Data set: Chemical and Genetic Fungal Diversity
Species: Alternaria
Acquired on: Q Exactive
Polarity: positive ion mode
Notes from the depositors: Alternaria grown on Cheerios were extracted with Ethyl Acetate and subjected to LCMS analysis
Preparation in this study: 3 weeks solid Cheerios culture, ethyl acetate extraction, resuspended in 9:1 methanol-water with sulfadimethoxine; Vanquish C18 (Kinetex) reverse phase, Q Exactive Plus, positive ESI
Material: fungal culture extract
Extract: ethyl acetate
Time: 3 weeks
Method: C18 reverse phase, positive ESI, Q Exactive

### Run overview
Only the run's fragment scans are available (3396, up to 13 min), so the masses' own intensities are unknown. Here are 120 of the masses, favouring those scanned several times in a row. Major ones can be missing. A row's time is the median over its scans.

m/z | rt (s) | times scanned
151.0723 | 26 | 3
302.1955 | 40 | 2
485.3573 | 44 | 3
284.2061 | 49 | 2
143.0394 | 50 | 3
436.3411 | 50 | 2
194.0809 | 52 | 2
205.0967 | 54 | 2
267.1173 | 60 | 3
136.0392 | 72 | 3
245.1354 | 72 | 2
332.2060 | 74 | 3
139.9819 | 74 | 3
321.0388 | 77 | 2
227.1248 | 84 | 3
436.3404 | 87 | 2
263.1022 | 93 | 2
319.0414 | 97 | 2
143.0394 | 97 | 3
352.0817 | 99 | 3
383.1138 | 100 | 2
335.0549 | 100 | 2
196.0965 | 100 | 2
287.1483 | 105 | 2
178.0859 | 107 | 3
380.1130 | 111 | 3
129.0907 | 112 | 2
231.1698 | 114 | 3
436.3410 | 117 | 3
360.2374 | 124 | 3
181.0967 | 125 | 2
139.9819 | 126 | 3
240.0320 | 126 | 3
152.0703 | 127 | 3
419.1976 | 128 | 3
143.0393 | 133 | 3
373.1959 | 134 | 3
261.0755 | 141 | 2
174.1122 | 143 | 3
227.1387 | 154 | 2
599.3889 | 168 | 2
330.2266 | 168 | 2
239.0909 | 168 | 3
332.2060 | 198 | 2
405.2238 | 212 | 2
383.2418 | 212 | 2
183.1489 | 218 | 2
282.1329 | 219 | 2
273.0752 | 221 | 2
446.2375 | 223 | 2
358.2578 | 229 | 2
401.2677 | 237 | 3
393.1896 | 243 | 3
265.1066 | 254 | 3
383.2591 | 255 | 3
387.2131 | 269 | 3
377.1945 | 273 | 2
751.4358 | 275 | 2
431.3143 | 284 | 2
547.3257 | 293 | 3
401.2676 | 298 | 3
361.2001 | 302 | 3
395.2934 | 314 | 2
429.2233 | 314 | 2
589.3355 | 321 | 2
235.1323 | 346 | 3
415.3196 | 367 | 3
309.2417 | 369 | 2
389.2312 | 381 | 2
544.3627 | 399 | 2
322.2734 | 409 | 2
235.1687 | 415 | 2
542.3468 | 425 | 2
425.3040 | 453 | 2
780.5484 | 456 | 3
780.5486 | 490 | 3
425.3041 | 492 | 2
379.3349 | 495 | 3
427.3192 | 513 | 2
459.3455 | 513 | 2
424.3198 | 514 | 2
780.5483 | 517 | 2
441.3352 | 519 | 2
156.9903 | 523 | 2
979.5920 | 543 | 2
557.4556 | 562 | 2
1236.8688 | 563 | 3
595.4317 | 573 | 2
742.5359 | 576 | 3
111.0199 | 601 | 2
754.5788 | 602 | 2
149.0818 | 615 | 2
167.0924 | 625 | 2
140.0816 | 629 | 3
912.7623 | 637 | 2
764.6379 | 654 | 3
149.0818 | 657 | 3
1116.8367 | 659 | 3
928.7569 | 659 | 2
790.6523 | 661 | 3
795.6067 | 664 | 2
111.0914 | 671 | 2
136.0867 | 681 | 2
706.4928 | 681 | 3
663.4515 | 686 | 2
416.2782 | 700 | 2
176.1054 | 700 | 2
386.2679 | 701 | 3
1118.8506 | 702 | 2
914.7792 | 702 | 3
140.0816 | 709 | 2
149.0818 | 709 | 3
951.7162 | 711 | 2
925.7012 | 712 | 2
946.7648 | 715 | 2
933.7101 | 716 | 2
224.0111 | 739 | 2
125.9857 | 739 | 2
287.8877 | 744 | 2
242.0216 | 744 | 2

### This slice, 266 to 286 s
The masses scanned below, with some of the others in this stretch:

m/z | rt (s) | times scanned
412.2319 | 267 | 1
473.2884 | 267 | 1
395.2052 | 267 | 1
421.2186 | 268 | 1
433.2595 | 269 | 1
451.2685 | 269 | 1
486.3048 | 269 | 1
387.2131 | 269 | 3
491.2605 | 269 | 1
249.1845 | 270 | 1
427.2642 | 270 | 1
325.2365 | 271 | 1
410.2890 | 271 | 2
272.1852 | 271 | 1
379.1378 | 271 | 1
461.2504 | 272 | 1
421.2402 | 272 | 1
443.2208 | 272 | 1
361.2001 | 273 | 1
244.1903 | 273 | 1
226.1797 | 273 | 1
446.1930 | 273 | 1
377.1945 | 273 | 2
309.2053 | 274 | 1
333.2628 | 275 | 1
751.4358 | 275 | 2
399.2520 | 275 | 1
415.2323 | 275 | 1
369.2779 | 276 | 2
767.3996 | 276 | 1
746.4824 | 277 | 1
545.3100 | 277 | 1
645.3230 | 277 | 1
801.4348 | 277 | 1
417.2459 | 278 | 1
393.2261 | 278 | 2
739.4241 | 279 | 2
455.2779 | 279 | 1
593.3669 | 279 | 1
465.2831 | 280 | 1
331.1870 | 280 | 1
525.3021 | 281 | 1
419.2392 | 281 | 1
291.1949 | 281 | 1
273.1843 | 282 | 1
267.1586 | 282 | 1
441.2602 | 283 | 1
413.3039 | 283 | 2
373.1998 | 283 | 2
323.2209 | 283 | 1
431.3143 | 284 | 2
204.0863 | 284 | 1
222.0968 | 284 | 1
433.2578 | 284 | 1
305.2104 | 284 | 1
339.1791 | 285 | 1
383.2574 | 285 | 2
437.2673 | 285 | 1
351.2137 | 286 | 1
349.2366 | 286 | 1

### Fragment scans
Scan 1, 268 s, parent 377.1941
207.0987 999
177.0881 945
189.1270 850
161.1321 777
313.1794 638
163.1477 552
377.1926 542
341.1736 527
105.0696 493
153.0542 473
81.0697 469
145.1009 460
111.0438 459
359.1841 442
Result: Losses from the precursor: H2O to 359.1841, 2 H2O to 341.1736, CH2O2 + H2O to 313.1794. Fragments with one fitting formula: 163.1477 C12H19+, 161.1321 C12H17+, 153.0542 C8H9O3+, 145.1009 C11H13+, 111.0438 C6H7O2+, 105.0696 C8H9+, 81.0697 C6H9+. No formula scored well. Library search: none.

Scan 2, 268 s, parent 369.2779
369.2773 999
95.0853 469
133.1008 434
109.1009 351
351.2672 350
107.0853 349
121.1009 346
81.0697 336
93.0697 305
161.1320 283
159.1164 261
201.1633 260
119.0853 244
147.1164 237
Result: Composition C25H37O2+; not identified further. Estimated probability 1.00.
Fragment ions: 369.2773 = C25H37O2+ precursor; 351.2672 = C25H35O+ loss of H2O; 201.1633 = C15H21+; 161.1320 = C12H17+; 159.1164 = C12H15+; 147.1164 = C11H15+; 119.0853 = C9H11+; 109.1009 = C8H13+; 107.0853 = C8H11+; 95.0853 = C7H11+; 93.0697 = C7H9+; 81.0697 = C6H9+

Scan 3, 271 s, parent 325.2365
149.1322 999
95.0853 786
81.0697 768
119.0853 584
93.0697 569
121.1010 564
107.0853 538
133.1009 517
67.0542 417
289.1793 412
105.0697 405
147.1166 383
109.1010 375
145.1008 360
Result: Likely formula C19H32O4 ([M+H]+, ion C19H33O4+). Estimated probability 0.91.
Fragment ions: 149.1322 = C11H17+; 147.1166 = C11H15+; 145.1008 = C11H13+; 119.0853 = C9H11+; 109.1010 = C8H13+; 107.0853 = C8H11+; 105.0697 = C8H9+; 95.0853 = C7H11+; 93.0697 = C7H9+; 81.0697 = C6H9+; 67.0542 = C5H7+

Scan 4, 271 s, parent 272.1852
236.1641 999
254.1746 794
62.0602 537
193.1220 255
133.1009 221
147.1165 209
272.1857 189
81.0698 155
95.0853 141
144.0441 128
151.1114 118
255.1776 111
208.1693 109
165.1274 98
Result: Tentatively the lipid NAE 12:2;O2 (C14H25NO4, [M+H]+). Estimated probability 0.50.
Fragment ions: 272.1857 = C14H26NO4+ precursor; 254.1746 = C14H24NO3+ loss of H2O; 236.1641 = C14H22NO2+ loss of 2 H2O; 208.1693 = C13H22NO+ loss of CH2O2 + H2O; 193.1220 = C12H17O2+; 165.1274 = C11H17O+; 151.1114 = C10H15O+; 147.1165 = C11H15+; 95.0853 = C7H11+; 81.0698 = C6H9+; 62.0602 = C2H8NO+

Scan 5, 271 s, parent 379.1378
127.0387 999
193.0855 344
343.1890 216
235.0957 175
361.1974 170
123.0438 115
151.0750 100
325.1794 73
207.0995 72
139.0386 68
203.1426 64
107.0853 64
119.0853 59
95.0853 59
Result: Tentative composition C19H23O8+. Estimated probability 0.63.
Fragment ions: 235.0957 = C13H15O4+; 203.1426 = C14H19O+; 193.0855 = C11H13O3+; 151.0750 = C9H11O2+; 139.0386 = C7H7O3+; 127.0387 = C6H7O3+; 123.0438 = C7H7O2+; 119.0853 = C9H11+; 107.0853 = C8H11+; 95.0853 = C7H11+

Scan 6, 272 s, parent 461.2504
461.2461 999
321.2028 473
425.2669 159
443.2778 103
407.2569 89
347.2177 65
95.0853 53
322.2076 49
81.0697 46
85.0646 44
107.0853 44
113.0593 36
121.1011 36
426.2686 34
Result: Fragments with one fitting formula: 113.0593 C6H9O2+, 107.0853 C8H11+, 95.0853 C7H11+, 85.0646 C5H9O+, 81.0697 C6H9+. No formula scored well. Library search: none.

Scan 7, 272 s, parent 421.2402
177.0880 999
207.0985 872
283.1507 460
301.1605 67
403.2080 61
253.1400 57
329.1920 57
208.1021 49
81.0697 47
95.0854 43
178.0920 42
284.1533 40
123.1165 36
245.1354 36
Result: [M+H]+ of C16H32N6O7, probably COCOCN(COC)c1nc(N(COC)COC)nc(N(COC)COC)n1. Estimated probability 0.74. Likely class: Organonitrogen compounds.
Chance of each structure for C16H32N6O7 [M+H]+: COCOCN(COC)c1nc(N(COC)COC)nc(N(COC)COC)n1: 0.74; not listed: 0.26
Fragment ions: 329.1920 = C13H25N6O4+ loss of C3H8O3; 301.1605 = C11H21N6O4+; 207.0985 = C8H11N6O+; 177.0880 = C7H9N6+; 95.0854 = C7H11+; 81.0697 = C6H9+

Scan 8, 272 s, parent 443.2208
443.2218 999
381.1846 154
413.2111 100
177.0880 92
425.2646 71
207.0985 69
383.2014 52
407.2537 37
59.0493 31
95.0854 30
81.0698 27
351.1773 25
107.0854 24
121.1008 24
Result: Comes out with scan 7, and the two masses fit one molecule, C16H32N6O7, as [M+H]+ there and [M+Na]+ here. Tentatively COCOCN(COC)c1nc(N(COC)COC)nc(N(COC)COC)n1 or a related isomer (C16H32N6O7, [M+Na]+). Estimated probability 0.51.
Chance of each structure for C16H32N6O7 [M+Na]+: COCOCN(COC)c1nc(N(COC)COC)nc(N(COC)COC)n1: 0.19; COCN(COC)c1nc(N(COC)COC)nc(N(COC)COCCO)n1 (in silico): 0.04; not listed: 0.77
Fragment ions: 443.2218 = C16H32N6NaO7+ precursor; 413.2111 = C15H30N6NaO6+ loss of CH2O; 383.2014 = C14H28N6NaO5+ loss of C2H4O2; 381.1846 = C14H26N6NaO5+ loss of C2H6O2; 351.1773 = C15H23N6O4+; 107.0854 = C8H11+; 95.0854 = C7H11+; 81.0698 = C6H9+; 59.0493 = C3H7O+

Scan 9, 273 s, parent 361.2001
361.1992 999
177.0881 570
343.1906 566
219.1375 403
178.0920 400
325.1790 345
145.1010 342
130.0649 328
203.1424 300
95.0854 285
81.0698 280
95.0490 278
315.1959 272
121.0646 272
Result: Likely formula C21H28O5 ([M+H]+, ion C21H29O5+). Estimated probability 0.73.
Fragment ions: 361.1992 = C21H29O5+ precursor; 343.1906 = C21H27O4+ loss of H2O; 325.1790 = C21H25O3+ loss of 2 H2O; 315.1959 = C20H27O3+ loss of CH2O2; 219.1375 = C14H19O2+; 203.1424 = C14H19O+; 145.1010 = C11H13+; 121.0646 = C8H9O+; 95.0854 = C7H11+; 95.0490 = C6H7O+; 81.0698 = C6H9+

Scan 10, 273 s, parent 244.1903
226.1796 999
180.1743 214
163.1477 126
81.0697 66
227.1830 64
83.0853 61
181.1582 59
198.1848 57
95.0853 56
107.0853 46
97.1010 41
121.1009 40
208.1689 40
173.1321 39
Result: Likely formula C13H25NO3 ([M+H]+, ion C13H26NO3+). Estimated probability 0.99. Likely class: Fatty Acyls.
Chance of each structure for C13H25NO3 [M+H]+: 13-amino-13-oxotridecanoic acid, NC(=O)CCCCCCCCCCCC(=O)O (in silico): 0.21; not listed: 0.79
Fragment ions: 226.1796 = C13H24NO2+ loss of H2O; 198.1848 = C12H24NO+ loss of CH2O2; 181.1582 = C12H21O+ loss of CH5NO2; 180.1743 = C12H22N+ loss of CH2O2 + H2O; 163.1477 = C12H19+; 107.0853 = C8H11+; 97.1010 = C7H13+; 95.0853 = C7H11+; 83.0853 = C6H11+; 81.0697 = C6H9+

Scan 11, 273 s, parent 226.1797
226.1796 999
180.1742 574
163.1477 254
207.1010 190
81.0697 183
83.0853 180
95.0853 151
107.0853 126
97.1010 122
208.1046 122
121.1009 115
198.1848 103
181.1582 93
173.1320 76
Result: Comes out with scan 10, and together they fit one molecule, C13H25NO3, as [M+H]+ there and [M+H-H2O]+ here. That would make the ion C13H24NO2+.
Chance of each structure: 13-amino-13-oxotridecanoic acid, NC(=O)CCCCCCCCCCCC(=O)O as [M+H-H2O]+ (in silico): 0.09; azacyclotetradecane-2,14-dione, O=C1CCCCCCCCCCCC(=O)N1 as [M+H]+: 0.03; 12-(methylamino)-12-oxododecanoic acid, CNC(=O)CCCCCCCCCCC(=O)O as [M+H-H2O]+: 0.03; not listed: 0.85
Fragment ions: 226.1796 = C13H24NO2+ precursor; 198.1848 = C12H24NO+ loss of CO; 181.1582 = C12H21O+ loss of CH3NO; 180.1742 = C12H22N+ loss of CH2O2; 173.1320 = C13H17+ loss of 2 H2O + NH3; 163.1477 = C12H19+ loss of CH5NO2; 107.0853 = C8H11+; 97.1010 = C7H13+; 95.0853 = C7H11+; 83.0853 = C6H11+; 81.0697 = C6H9+

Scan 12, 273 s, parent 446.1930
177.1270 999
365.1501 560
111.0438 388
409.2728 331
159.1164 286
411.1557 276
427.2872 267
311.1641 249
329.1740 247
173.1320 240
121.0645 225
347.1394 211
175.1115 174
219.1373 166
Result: Losses from the precursor: H2O + NH3 to 411.1557. Fragments with one fitting formula: 173.1320 C13H17+, 159.1164 C12H15+, 121.0645 C8H9O+, 111.0438 C6H7O2+. Formula candidates: C20H33NO8P+ 0.11. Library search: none.

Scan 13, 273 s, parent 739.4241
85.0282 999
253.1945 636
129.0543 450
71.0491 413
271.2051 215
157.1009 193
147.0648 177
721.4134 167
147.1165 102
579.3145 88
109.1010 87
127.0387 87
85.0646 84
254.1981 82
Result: Tentatively CC1OC(OC2C(OC3CCC4(C)C(=CCC5C4CCC4(C)C5CC5OC6(CCC(CO)CO6)C(C)C54)C3)OC(CO)C(O)C2O)C(O)C(O)C1O or a related isomer (C39H62O13, [M+H]+). Estimated probability 0.52. Likely class: Steroids and steroid derivatives.
Fragment ions: 721.4134 = C39H61O12+ loss of H2O; 579.3145 = C31H47O10+; 271.2051 = C19H27O+; 253.1945 = C19H25+; 157.1009 = C12H13+; 147.1165 = C11H15+; 147.0648 = C6H11O4+; 129.0543 = C6H9O3+; 127.0387 = C6H7O3+; 109.1010 = C8H13+; 85.0646 = C5H9O+; 85.0282 = C4H5O2+; 71.0491 = C4H7O+

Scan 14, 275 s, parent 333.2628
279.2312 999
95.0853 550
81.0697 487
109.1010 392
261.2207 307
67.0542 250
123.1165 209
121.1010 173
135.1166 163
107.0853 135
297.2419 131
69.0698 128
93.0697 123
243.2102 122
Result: Likely formula C18H36O5 ([M+H]+, ion C18H37O5+). Estimated probability 0.98. Likely class: Fatty Acyls.
Fragment ions: 297.2419 = C18H33O3+ loss of 2 H2O; 279.2312 = C18H31O2+ loss of 3 H2O; 261.2207 = C18H29O+; 243.2102 = C18H27+; 135.1166 = C10H15+; 123.1165 = C9H15+; 109.1010 = C8H13+; 107.0853 = C8H11+; 95.0853 = C7H11+; 93.0697 = C7H9+; 81.0697 = C6H9+; 69.0698 = C5H9+; 67.0542 = C5H7+

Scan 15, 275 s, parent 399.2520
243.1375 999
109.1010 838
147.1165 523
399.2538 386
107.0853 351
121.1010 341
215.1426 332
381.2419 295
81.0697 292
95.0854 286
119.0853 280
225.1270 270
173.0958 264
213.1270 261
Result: Composition C25H35O4+; not identified further. Estimated probability 1.00.
Fragment ions: 399.2538 = C25H35O4+ precursor; 381.2419 = C25H33O3+ loss of H2O; 243.1375 = C16H19O2+; 225.1270 = C16H17O+; 215.1426 = C15H19O+; 213.1270 = C15H17O+; 173.0958 = C12H13O+; 147.1165 = C11H15+; 119.0853 = C9H11+; 109.1010 = C8H13+; 107.0853 = C8H11+; 95.0854 = C7H11+; 81.0697 = C6H9+

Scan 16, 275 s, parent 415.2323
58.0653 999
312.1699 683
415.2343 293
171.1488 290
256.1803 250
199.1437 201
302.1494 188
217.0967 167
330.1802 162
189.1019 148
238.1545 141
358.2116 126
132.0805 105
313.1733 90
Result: [M+H]+, C22H30N4O4, N1CC(=O)N(C)C(C)C(=O)NC(CC(C)C)C(=O)N(C)C(=Cc2ccccc2)C1=O, Tentoxin [level 2] No standard was run, so an isomer is possible.
Fragment ions: 415.2343 = C22H31N4O4+ precursor; 358.2116 = C20H28N3O3+ loss of C2H3NO; 330.1802 = C18H24N3O3+ loss of C4H7NO; 312.1699 = C18H22N3O2+; 302.1494 = C16H20N3O3+; 256.1803 = C16H22N3+; 238.1545 = C12H20N3O2+; 217.0967 = C12H13N2O2+; 199.1437 = C10H19N2O2+; 189.1019 = C11H13N2O+; 171.1488 = C9H19N2O+; 132.0805 = C9H10N+; 58.0653 = C3H8N+

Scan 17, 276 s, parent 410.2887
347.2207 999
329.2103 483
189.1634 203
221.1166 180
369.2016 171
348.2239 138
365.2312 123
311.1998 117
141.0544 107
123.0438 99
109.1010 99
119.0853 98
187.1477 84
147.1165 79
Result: Likely formula C23H36O5 ([M+NH4]+, ion C23H40NO5+). Estimated probability 0.95.
Fragment ions: 365.2312 = C21H33O5+ loss of C2H7N; 347.2207 = C21H31O4+; 329.2103 = C21H29O3+; 311.1998 = C21H27O2+; 221.1166 = C13H17O3+; 189.1634 = C14H21+; 187.1477 = C14H19+; 147.1165 = C11H15+; 141.0544 = C7H9O3+; 123.0438 = C7H7O2+; 119.0853 = C9H11+; 109.1010 = C8H13+

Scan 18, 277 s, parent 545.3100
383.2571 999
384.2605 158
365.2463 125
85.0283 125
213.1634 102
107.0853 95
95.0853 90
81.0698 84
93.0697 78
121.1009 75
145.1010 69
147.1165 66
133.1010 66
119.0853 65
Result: Composition C31H45O8+; not identified further. Estimated probability 0.98.
Fragment ions: 383.2571 = C25H35O3+; 365.2463 = C25H33O2+; 213.1634 = C16H21+; 147.1165 = C11H15+; 145.1010 = C11H13+; 119.0853 = C9H11+; 107.0853 = C8H11+; 95.0853 = C7H11+; 93.0697 = C7H9+; 85.0283 = C4H5O2+; 81.0698 = C6H9+

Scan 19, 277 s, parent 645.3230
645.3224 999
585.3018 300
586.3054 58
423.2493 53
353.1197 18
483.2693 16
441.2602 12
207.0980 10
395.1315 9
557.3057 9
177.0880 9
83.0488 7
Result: Likely formula C33H50O11 ([M+Na]+, ion C33H50NaO11+). Estimated probability 0.99.
Fragment ions: 645.3224 = C33H50NaO11+ precursor; 585.3018 = C31H46NaO9+ loss of C2H4O2; 483.2693 = C27H40NaO6+; 441.2602 = C25H38NaO5+; 423.2493 = C25H36NaO4+; 353.1197 = C15H22NaO8+

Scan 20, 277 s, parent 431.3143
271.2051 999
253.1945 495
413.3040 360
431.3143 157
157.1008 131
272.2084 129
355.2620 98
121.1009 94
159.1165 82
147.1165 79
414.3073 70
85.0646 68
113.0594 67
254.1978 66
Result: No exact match. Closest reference: diosgenin, CC1CCC2(OC1)OC1CC3C4CC=C5CC(O)CCC5(C)C4CCC3(C)C1C2C ([M+H]+ 415.3207), shifted by +15.9949 (+O). Likely C27H42O4, observed as [M+H]+. Suggests an extra oxygen (hydroxylated or oxidized form). The link is tentative.
Fragment ions: 431.3143 = C27H43O4+ precursor; 271.2051 = C19H27O+; 253.1945 = C19H25+; 159.1165 = C12H15+; 157.1008 = C12H13+; 147.1165 = C11H15+

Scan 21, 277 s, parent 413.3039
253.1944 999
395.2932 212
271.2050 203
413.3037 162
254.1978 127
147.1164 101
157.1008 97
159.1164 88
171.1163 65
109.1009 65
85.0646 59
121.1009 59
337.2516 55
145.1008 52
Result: Comes out with scan 20, and together they fit one molecule, C27H42O4, as [M+H]+ there and [M+H-H2O]+ here. That would make the ion C27H41O3+.
Fragment ions: 413.3037 = C27H41O3+ precursor; 395.2932 = C27H39O2+ loss of H2O; 271.2050 = C19H27O+; 253.1944 = C19H25+; 171.1163 = C13H15+; 159.1164 = C12H15+; 157.1008 = C12H13+; 147.1164 = C11H15+; 145.1008 = C11H13+; 109.1009 = C8H13+

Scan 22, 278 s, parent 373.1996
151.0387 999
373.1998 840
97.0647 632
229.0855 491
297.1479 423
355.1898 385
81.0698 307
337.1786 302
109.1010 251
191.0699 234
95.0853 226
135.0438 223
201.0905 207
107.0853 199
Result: Composition C22H29O5+; not identified further. Estimated probability 1.00.
Fragment ions: 373.1998 = C22H29O5+ precursor; 355.1898 = C22H27O4+ loss of H2O; 337.1786 = C22H25O3+ loss of 2 H2O; 297.1479 = C19H21O3+ loss of C3H8O2; 229.0855 = C14H13O3+; 201.0905 = C13H13O2+; 191.0699 = C11H11O3+; 151.0387 = C8H7O3+; 135.0438 = C8H7O2+; 109.1010 = C8H13+; 107.0853 = C8H11+; 97.0647 = C6H9O+; 95.0853 = C7H11+; 81.0698 = C6H9+

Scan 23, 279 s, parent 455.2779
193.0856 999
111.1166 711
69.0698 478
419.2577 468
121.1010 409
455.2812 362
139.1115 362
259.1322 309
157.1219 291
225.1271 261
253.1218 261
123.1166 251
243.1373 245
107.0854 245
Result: Composition C28H39O5+; not identified further. Estimated probability 0.99.
Fragment ions: 455.2812 = C28H39O5+ precursor; 419.2577 = C28H35O3+ loss of 2 H2O; 259.1322 = C16H19O3+; 253.1218 = C17H17O2+; 243.1373 = C16H19O2+; 225.1271 = C16H17O+; 193.0856 = C11H13O3+; 157.1219 = C9H17O2+; 139.1115 = C9H15O+; 123.1166 = C9H15+; 111.1166 = C8H15+; 107.0854 = C8H11+; 69.0698 = C5H9+

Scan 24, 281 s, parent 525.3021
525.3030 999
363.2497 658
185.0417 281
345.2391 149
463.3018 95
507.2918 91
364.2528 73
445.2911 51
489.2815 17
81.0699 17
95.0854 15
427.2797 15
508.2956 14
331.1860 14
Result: Likely formula C26H46O9 ([M+Na]+, ion C26H46NaO9+). Estimated probability 0.98. Likely class: Prenol lipids.
Fragment ions: 525.3030 = C26H46NaO9+ precursor; 507.2918 = C26H44NaO8+ loss of H2O; 463.3018 = C25H44NaO6+ loss of CH2O3; 445.2911 = C25H42NaO5+ loss of CH4O4; 363.2497 = C20H36NaO4+; 345.2391 = C20H34NaO3+; 185.0417 = C6H10NaO5+

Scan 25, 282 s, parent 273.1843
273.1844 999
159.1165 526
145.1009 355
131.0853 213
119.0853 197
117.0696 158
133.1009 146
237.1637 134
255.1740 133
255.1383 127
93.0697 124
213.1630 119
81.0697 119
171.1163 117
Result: Composition C18H25O2+; not identified further. Estimated probability 1.00.
Fragment ions: 273.1844 = C18H25O2+ precursor; 255.1740 = C18H23O+ loss of H2O; 237.1637 = C18H21+ loss of 2 H2O; 213.1630 = C16H21+ loss of C2H4O2; 171.1163 = C13H15+; 159.1165 = C12H15+; 145.1009 = C11H13+; 131.0853 = C10H11+; 119.0853 = C9H11+; 117.0696 = C9H9+; 93.0697 = C7H9+; 81.0697 = C6H9+

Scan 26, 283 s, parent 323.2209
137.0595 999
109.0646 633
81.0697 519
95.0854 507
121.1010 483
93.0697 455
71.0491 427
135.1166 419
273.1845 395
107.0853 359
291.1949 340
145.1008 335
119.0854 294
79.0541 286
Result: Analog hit: 5-(1,2,4a,5-tetramethyl-7-oxo-3,4,8,8a-tetrahydro-2H-naphthalen-1-yl)-3-methylpentanoic acid | CC1=CC(=O)CC2C1(C)CCC(C)C2(C)CCC(C)CC(=O)O | [M+H]+ | delta +1.9793 | +O -CH2. That gives C19H30O4 ([M+H]+). The formula is firmer than the structure.
Fragment ions: 145.1008 = C11H13+; 137.0595 = C8H9O2+; 135.1166 = C10H15+; 119.0854 = C9H11+; 109.0646 = C7H9O+; 107.0853 = C8H11+; 95.0854 = C7H11+; 93.0697 = C7H9+; 81.0697 = C6H9+; 79.0541 = C6H7+; 71.0491 = C4H7O+

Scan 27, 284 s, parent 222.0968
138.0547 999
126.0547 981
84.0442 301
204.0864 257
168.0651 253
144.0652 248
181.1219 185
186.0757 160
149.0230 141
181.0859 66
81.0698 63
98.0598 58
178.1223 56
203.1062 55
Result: Likely N-acetylglucosamine, CC(=O)NC1C(O)OC(CO)C(O)C1O or a close isomer (C8H15NO6, [M+H]+). Estimated probability 0.72. Likely class: Organooxygen compounds.
Fragment ions: 204.0864 = C8H14NO5+ loss of H2O; 186.0757 = C8H12NO4+ loss of 2 H2O; 168.0651 = C8H10NO3+ loss of 3 H2O; 144.0652 = C6H10NO3+ loss of C2H6O3; 138.0547 = C7H8NO2+; 126.0547 = C6H8NO2+; 98.0598 = C5H8NO+; 84.0442 = C4H6NO+; 81.0698 = C6H9+

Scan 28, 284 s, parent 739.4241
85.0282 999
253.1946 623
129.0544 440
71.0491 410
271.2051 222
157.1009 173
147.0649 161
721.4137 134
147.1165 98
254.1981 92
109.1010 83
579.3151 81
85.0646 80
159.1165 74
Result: Tentatively CC1OC(OC2C(OC3CCC4(C)C(=CCC5C4CCC4(C)C5CC5OC6(CCC(CO)CO6)C(C)C54)C3)OC(CO)C(O)C2O)C(O)C(O)C1O or a related isomer (C39H62O13, [M+H]+). Estimated probability 0.52.
Fragment ions: 721.4137 = C39H61O12+ loss of H2O; 579.3151 = C31H47O10+; 271.2051 = C19H27O+; 253.1946 = C19H25+; 159.1165 = C12H15+; 157.1009 = C12H13+; 147.1165 = C11H15+; 147.0649 = C6H11O4+; 129.0544 = C6H9O3+; 109.1010 = C8H13+; 85.0646 = C5H9O+; 85.0282 = C4H5O2+; 71.0491 = C4H7O+

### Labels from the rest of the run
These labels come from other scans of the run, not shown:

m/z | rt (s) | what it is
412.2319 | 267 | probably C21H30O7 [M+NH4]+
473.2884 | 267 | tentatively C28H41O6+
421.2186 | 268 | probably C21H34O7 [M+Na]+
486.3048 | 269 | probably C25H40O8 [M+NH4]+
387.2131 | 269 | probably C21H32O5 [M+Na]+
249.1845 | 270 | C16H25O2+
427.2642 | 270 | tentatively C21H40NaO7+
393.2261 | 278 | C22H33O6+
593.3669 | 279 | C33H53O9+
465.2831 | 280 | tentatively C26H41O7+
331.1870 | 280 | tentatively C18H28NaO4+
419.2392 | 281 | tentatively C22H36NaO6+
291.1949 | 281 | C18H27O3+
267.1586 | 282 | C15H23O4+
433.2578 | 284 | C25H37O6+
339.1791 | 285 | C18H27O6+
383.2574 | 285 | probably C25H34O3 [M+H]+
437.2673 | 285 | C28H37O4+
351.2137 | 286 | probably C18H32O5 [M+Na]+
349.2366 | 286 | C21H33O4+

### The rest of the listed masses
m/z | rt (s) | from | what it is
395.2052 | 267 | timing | probably [M+H]+ of the molecule that gives 412.2319 (C21H30O7)
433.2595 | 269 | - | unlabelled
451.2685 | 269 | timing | probably [M+H-H2O]+ of the molecule that gives 486.3048 (C25H40O8)
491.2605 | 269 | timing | probably [M+Na]+ of the molecule that gives 486.3048 (C25H40O8)
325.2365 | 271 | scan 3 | probably C19H32O4 [M+H]+
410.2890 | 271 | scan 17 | probably C23H36O5 [M+NH4]+
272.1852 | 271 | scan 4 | tentatively NAE 12:2;O2, C14H25NO4 [M+H]+
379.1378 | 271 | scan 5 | tentatively C19H23O8+
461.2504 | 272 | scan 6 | unlabelled
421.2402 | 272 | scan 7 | likely COCOCN(COC)c1nc(N(COC)COC)nc(N(COC)COC)n1, C16H32N6O7 [M+H]+, usually a lab contaminant
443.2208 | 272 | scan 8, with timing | probably [M+Na]+ of the molecule that gives 421.2402 (likely COCOCN(COC)c1nc(N(COC)COC)nc(N(COC)COC)n1), usually a lab contaminant
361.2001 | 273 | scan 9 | probably C21H28O5 [M+H]+
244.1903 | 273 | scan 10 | probably C13H25NO3 [M+H]+
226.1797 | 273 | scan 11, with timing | probably [M+H-H2O]+ of the molecule that gives 244.1903 (C13H25NO3)
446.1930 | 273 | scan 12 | unlabelled
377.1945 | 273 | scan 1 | unlabelled
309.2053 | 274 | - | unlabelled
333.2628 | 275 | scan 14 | probably C18H36O5 [M+H]+
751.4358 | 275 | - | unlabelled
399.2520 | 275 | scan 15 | C25H35O4+
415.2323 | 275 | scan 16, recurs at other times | putatively Tentoxin or an isomer, C22H30N4O4 [M+H]+ (perhaps background, or a peak's tail)
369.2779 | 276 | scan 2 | C25H37O2+
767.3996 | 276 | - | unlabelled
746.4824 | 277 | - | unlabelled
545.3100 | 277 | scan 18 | C31H45O8+
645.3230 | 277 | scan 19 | probably C33H50O11 [M+Na]+
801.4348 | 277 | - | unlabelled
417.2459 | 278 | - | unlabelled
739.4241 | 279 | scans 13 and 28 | tentatively CC1OC(OC2C(OC3CCC4(C)C(=CCC5C4CCC4(C)C5CC5OC6(CCC(CO)CO6)C(C)C54)C3)OC(CO)C(O)C2O)C(O)C(O)C1O or an isomer, C39H62O13 [M+H]+
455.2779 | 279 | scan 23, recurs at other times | C28H39O5+ (perhaps background, or a peak's tail)
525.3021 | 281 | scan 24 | probably C26H46O9 [M+Na]+
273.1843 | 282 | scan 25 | C18H25O2+
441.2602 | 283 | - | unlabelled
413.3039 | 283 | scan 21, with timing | probably [M+H-H2O]+ of the molecule that gives 431.3143 (C27H42O4)
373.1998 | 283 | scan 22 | C22H29O5+
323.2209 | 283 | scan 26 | probably C19H30O4 [M+H]+
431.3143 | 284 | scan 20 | probably C27H42O4 [M+H]+
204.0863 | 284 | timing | probably [M+H-H2O]+ of the molecule that gives 222.0968 (likely N-acetylglucosamine or an isomer)
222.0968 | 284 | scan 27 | likely N-acetylglucosamine or an isomer, C8H15NO6 [M+H]+
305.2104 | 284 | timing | probably [M+H-H2O]+ of the molecule that gives 323.2209 (C19H30O4)

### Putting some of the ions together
- At 267 s, 2 masses probably come from one molecule, C21H30O7: 412.2319 [M+NH4]+ and 395.2052 [M+H]+.
- At 269 s, 3 masses probably come from one molecule, C25H40O8: 486.3048 [M+NH4]+, 491.2605 [M+Na]+ and 451.2685 [M+H-H2O]+.
- At 272 s, 2 masses probably come from one molecule, likely COCOCN(COC)c1nc(N(COC)COC)nc(N(COC)COC)n1 (C16H32N6O7), usually a lab contaminant: 421.2402 [M+H]+ and 443.2208 [M+Na]+.
- At 273 s, 2 masses probably come from one molecule, C13H25NO3: 244.1903 [M+H]+ and 226.1797 [M+H-H2O]+.
- At 283 s, 2 masses probably come from one molecule, C19H30O4: 323.2209 [M+H]+ and 305.2104 [M+H-H2O]+.
- At 284 s, 2 masses probably come from one molecule, C27H42O4: 431.3143 [M+H]+ and 413.3039 [M+H-H2O]+.
- At 284 s, 2 masses probably come from one molecule, likely N-acetylglucosamine or an isomer (C8H15NO6): 222.0968 [M+H]+ and 204.0863 [M+H-H2O]+.